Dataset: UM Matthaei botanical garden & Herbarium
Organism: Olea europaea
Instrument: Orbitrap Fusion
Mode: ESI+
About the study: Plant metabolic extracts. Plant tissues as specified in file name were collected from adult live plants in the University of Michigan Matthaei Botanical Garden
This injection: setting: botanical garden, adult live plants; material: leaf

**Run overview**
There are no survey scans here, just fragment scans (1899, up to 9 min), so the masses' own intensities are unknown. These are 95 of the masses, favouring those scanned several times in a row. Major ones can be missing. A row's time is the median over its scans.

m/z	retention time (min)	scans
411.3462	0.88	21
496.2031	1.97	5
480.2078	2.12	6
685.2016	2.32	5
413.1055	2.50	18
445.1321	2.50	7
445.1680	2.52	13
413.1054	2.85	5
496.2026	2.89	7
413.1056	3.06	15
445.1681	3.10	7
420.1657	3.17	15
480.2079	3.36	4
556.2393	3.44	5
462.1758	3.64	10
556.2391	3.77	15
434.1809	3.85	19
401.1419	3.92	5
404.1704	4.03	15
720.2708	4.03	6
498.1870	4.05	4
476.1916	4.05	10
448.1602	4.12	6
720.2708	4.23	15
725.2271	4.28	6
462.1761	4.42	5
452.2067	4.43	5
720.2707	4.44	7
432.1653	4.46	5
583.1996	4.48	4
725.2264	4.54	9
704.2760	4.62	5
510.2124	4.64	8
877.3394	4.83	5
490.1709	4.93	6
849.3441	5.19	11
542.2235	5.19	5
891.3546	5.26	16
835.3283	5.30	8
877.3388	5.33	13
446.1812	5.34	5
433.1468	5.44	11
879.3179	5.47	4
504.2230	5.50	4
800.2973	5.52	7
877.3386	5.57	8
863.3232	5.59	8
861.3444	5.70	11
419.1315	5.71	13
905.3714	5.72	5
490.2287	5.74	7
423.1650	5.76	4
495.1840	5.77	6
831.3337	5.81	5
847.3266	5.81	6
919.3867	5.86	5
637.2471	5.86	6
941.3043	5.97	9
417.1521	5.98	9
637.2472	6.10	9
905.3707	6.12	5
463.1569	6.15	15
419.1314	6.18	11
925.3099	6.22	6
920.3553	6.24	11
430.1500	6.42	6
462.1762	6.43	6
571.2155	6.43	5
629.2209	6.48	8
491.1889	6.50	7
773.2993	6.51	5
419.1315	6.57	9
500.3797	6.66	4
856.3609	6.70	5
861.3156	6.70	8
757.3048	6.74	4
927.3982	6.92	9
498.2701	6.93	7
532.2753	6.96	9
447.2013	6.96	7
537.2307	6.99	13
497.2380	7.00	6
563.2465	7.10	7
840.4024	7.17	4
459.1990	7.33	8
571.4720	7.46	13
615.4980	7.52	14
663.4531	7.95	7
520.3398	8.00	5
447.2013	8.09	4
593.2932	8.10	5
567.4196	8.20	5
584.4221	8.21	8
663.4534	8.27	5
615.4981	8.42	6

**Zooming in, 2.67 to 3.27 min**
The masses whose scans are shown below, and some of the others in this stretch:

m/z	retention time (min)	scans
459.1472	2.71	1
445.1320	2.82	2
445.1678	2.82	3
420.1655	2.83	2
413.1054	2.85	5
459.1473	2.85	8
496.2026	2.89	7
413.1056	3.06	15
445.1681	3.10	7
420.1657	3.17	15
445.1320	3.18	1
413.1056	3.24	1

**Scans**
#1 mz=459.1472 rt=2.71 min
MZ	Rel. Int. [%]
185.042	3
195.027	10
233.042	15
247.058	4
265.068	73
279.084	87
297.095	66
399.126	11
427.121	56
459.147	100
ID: C18H28NaO12+; most likely C18H28O12 as [M+Na]+. No structure assigned.
Annotated peaks:
- 195.027 C7H8NaO5+
- 233.042 C10H10NaO5+
- 247.058 C11H12NaO5+
- 265.068 C11H14NaO6+
- 279.084 C12H16NaO6+
- 297.095 C12H18NaO7+
- 399.126 C16H24NaO10+ loss of C2H4O2
- 427.121 C17H24NaO11+ loss of CH4O
- 459.147 C18H28NaO12+ (precursor)

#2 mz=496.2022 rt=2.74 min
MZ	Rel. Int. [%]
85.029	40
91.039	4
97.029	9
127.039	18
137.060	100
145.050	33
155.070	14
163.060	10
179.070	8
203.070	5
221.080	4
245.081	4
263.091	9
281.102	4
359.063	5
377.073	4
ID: C20H34NO13+; most likely C20H30O13 as [M+NH4]+. No structure assigned. Likely class: Organooxygen compounds.
Annotated peaks:
- 85.029 C4H5O2+
- 97.029 C5H5O2+
- 127.039 C6H7O3+
- 145.050 C6H9O4+
- 155.070 C8H11O3+
- 163.060 C6H11O5+
- 179.070 C10H11O3+
- 203.070 C12H11O3+
- 221.080 C12H13O4+
- 245.081 C14H13O4+
- 263.091 C14H15O5+

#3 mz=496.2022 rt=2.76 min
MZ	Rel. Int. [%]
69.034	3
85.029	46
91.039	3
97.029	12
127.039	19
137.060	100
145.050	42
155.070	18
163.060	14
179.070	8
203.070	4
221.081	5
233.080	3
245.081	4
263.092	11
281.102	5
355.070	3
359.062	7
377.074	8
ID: C20H34NO13+; most likely C20H30O13 as [M+NH4]+. No structure assigned.
Annotated peaks:
- 85.029 C4H5O2+
- 97.029 C5H5O2+
- 127.039 C6H7O3+
- 145.050 C6H9O4+
- 155.070 C8H11O3+
- 163.060 C6H11O5+
- 179.070 C10H11O3+
- 203.070 C12H11O3+
- 221.081 C12H13O4+
- 263.092 C14H15O5+

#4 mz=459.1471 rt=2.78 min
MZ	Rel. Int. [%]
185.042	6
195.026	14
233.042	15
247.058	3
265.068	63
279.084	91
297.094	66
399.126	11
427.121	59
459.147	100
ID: C18H28NaO12+; most likely C18H28O12 as [M+Na]+. No structure assigned.
Annotated peaks:
- 185.042 C6H10NaO5+
- 195.026 C7H8NaO5+
- 233.042 C10H10NaO5+
- 265.068 C11H14NaO6+
- 279.084 C12H16NaO6+
- 297.094 C12H18NaO7+
- 399.126 C16H24NaO10+ loss of C2H4O2
- 427.121 C17H24NaO11+ loss of CH4O
- 459.147 C18H28NaO12+ (precursor)

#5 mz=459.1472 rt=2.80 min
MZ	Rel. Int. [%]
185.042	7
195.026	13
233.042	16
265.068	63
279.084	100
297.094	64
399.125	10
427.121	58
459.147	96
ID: C18H28NaO12+; most likely C18H28O12 as [M+Na]+. No structure assigned. Likely class: Prenol lipids.
Annotated peaks:
- 185.042 C6H10NaO5+
- 195.026 C7H8NaO5+
- 233.042 C10H10NaO5+
- 265.068 C11H14NaO6+
- 279.084 C12H16NaO6+
- 297.094 C12H18NaO7+
- 399.125 C16H24NaO10+ loss of C2H4O2
- 427.121 C17H24NaO11+ loss of CH4O
- 459.147 C18H28NaO12+ (precursor)

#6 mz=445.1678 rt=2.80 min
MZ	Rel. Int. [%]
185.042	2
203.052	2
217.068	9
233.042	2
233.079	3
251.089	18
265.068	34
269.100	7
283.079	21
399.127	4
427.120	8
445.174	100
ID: Tentative formulas, best first: C18H30NaO11+, score 0.77. The first would be C18H30O11 as [M+Na]+. If C18H30NaO11+: peaks explained: 399.127 C16H24NaO10+, 283.079 C11H16NaO7+, 269.100 C11H18NaO6+, 265.068 C11H14NaO6+, 251.089 C11H16NaO5+, 233.079 C11H14NaO4+, 217.068 C7H14NaO6+, 203.052 C6H12NaO6+, 185.042 C6H10NaO5+.

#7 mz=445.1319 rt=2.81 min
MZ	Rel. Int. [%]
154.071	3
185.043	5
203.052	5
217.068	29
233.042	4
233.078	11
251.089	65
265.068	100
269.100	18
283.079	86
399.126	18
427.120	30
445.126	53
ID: C17H26NaO12+; most likely C17H26O12 as [M+Na]+. No structure assigned. Likely class: Prenol lipids.
Annotated peaks:
- 185.043 C6H10NaO5+
- 203.052 C6H12NaO6+
- 217.068 C7H14NaO6+
- 233.042 C10H10NaO5+
- 233.078 C11H14NaO4+
- 251.089 C11H16NaO5+
- 265.068 C11H14NaO6+
- 269.100 C11H18NaO6+
- 283.079 C11H16NaO7+
- 399.126 C16H24NaO10+ loss of CH2O2
- 427.120 C17H24NaO11+ loss of H2O
- 445.126 C17H26NaO12+ (precursor)

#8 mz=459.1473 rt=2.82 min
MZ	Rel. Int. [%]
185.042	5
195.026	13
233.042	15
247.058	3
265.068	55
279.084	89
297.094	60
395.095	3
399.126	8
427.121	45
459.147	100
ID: C18H28NaO12+; most likely C18H28O12 as [M+Na]+. No structure assigned.
Annotated peaks:
- 185.042 C6H10NaO5+
- 195.026 C7H8NaO5+
- 233.042 C10H10NaO5+
- 265.068 C11H14NaO6+
- 279.084 C12H16NaO6+
- 297.094 C12H18NaO7+
- 399.126 C16H24NaO10+ loss of C2H4O2
- 427.121 C17H24NaO11+ loss of CH4O
- 459.147 C18H28NaO12+ (precursor)

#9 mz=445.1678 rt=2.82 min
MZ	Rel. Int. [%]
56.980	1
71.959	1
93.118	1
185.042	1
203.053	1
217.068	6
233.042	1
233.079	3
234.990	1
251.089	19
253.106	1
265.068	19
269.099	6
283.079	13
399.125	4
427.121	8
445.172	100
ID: Neutral losses: C2H6O to 399.125.

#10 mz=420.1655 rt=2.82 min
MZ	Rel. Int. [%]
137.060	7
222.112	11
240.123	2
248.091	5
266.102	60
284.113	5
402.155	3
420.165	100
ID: C21H26NO8+; most likely C21H25NO8 as [M+H]+. No structure assigned.
Annotated peaks:
- 222.112 C12H16NO3+
- 240.123 C12H18NO4+
- 248.091 C13H14NO4+
- 266.102 C13H16NO5+
- 284.113 C13H18NO6+
- 402.155 C21H24NO7+ loss of H2O
- 420.165 C21H26NO8+ (precursor)

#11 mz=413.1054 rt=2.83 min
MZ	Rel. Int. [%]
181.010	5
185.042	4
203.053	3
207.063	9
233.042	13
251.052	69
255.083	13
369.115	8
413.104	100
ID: Neutral formula C16H22O11 ([M+Na]+); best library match Secologanoside 7-methyl ester, SMILES C=CC1C(OC2OC(CO)C(O)C(O)C2O)OC=C(C(=O)O)C1CC(=O)O. Stereochemistry is not determined.
Annotated peaks:
- 181.010 C6H6NaO5+
- 185.042 C6H10NaO5+
- 203.053 C6H12NaO6+
- 207.063 C9H12NaO4+
- 233.042 C10H10NaO5+
- 251.052 C10H12NaO6+
- 255.083 C10H16NaO6+
- 369.115 C15H22NaO9+ loss of CO2
- 413.104 C16H22NaO11+ (precursor)

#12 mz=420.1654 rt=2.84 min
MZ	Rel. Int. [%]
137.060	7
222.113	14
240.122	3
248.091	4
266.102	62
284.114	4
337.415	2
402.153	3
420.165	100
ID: C21H26NO8+; most likely C21H25NO8 as [M+H]+. No structure assigned.
Annotated peaks:
- 222.113 C12H16NO3+
- 248.091 C13H14NO4+
- 266.102 C13H16NO5+
- 284.114 C13H18NO6+
- 420.165 C21H26NO8+ (precursor)

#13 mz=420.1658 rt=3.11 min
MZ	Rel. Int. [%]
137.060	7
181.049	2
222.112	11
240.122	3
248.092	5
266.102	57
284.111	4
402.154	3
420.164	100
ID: C21H26NO8+; most likely C21H25NO8 as [M+H]+. No structure assigned.
Annotated peaks:
- 181.049 C9H9O4+
- 222.112 C12H16NO3+
- 240.122 C12H18NO4+
- 248.092 C13H14NO4+
- 266.102 C13H16NO5+
- 402.154 C21H24NO7+ loss of H2O
- 420.164 C21H26NO8+ (precursor)

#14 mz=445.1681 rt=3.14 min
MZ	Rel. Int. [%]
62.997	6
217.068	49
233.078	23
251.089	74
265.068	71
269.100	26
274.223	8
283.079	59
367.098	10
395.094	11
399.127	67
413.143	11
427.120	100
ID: Neutral losses: CH4O to 413.143, C2H6O to 399.127.

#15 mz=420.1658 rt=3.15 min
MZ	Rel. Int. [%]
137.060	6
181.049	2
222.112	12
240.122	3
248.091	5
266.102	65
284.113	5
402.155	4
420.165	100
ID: C21H26NO8+; most likely C21H25NO8 as [M+H]+. No structure assigned.
Annotated peaks:
- 222.112 C12H16NO3+
- 248.091 C13H14NO4+
- 266.102 C13H16NO5+
- 284.113 C13H18NO6+
- 402.155 C21H24NO7+ loss of H2O
- 420.165 C21H26NO8+ (precursor)

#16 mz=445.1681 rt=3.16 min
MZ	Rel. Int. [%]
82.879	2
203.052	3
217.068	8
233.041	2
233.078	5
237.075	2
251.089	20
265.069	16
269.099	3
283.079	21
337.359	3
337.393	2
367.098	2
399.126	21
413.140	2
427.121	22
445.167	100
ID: C18H30NaO11+; most likely C18H30O11 as [M+Na]+. No structure assigned.
Annotated peaks:
- 203.052 C6H12NaO6+
- 217.068 C7H14NaO6+
- 233.078 C11H14NaO4+
- 237.075 C12H13O5+
- 251.089 C11H16NaO5+
- 265.069 C11H14NaO6+
- 269.099 C11H18NaO6+
- 283.079 C11H16NaO7+
- 399.126 C16H24NaO10+ loss of C2H6O
- 445.167 C18H30NaO11+ (precursor)

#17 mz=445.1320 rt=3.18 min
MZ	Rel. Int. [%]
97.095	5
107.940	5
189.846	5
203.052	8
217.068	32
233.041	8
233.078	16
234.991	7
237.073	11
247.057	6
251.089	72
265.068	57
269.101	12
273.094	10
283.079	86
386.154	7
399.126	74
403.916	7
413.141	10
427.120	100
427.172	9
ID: Tentative formulas, best first: C17H26NaO12+, score 0.75. The first would be C17H26O12 as [M+Na]+. If C17H26NaO12+: assigned product ions: 427.120 C17H24NaO11+, 399.126 C16H24NaO10+, 283.079 C11H16NaO7+, 273.094 C10H18NaO7+, 269.101 C13H17O6+, 265.068 C11H14NaO6+, 251.089 C11H16NaO5+, 247.057 C11H12NaO5+, 237.073 C10H14NaO5+, 233.078 C11H14NaO4+, 217.068 C7H14NaO6+, 203.052 C6H12NaO6+. Neutral losses: H2O to 427.120, CH2O2 to 399.126, C6H10O5 to 283.079, C6H12O6 to 265.068.

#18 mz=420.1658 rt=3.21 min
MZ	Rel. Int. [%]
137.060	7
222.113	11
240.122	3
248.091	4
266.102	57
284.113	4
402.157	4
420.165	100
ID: C21H26NO8+; most likely C21H25NO8 as [M+H]+. No structure assigned.
Annotated peaks:
- 222.113 C12H16NO3+
- 248.091 C13H14NO4+
- 266.102 C13H16NO5+
- 284.113 C13H18NO6+
- 420.165 C21H26NO8+ (precursor)

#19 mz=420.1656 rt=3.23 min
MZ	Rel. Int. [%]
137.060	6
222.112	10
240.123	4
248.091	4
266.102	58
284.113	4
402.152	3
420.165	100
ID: C21H26NO8+; most likely C21H25NO8 as [M+H]+. No structure assigned.
Annotated peaks:
- 222.112 C12H16NO3+
- 240.123 C12H18NO4+
- 248.091 C13H14NO4+
- 266.102 C13H16NO5+
- 284.113 C13H18NO6+
- 420.165 C21H26NO8+ (precursor)

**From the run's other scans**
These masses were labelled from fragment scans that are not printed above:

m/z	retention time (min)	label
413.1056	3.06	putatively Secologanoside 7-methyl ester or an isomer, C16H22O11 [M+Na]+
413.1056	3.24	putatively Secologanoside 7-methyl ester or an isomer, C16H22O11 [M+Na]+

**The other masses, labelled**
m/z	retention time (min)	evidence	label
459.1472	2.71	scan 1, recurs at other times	probably C18H28O12 [M+Na]+ (perhaps background, or a peak's tail)
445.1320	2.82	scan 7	probably C17H26O12 [M+Na]+
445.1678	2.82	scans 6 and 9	not assigned
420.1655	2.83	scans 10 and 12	probably C21H25NO8 [M+H]+
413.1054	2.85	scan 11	putatively Secologanoside 7-methyl ester or an isomer, C16H22O11 [M+Na]+
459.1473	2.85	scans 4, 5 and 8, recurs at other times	probably C18H28O12 [M+Na]+ (perhaps background, or a peak's tail)
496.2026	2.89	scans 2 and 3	probably C20H30O13 [M+NH4]+
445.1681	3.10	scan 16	probably C18H30O11 [M+Na]+
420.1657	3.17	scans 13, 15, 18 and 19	probably C21H25NO8 [M+H]+
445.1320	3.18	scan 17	not assigned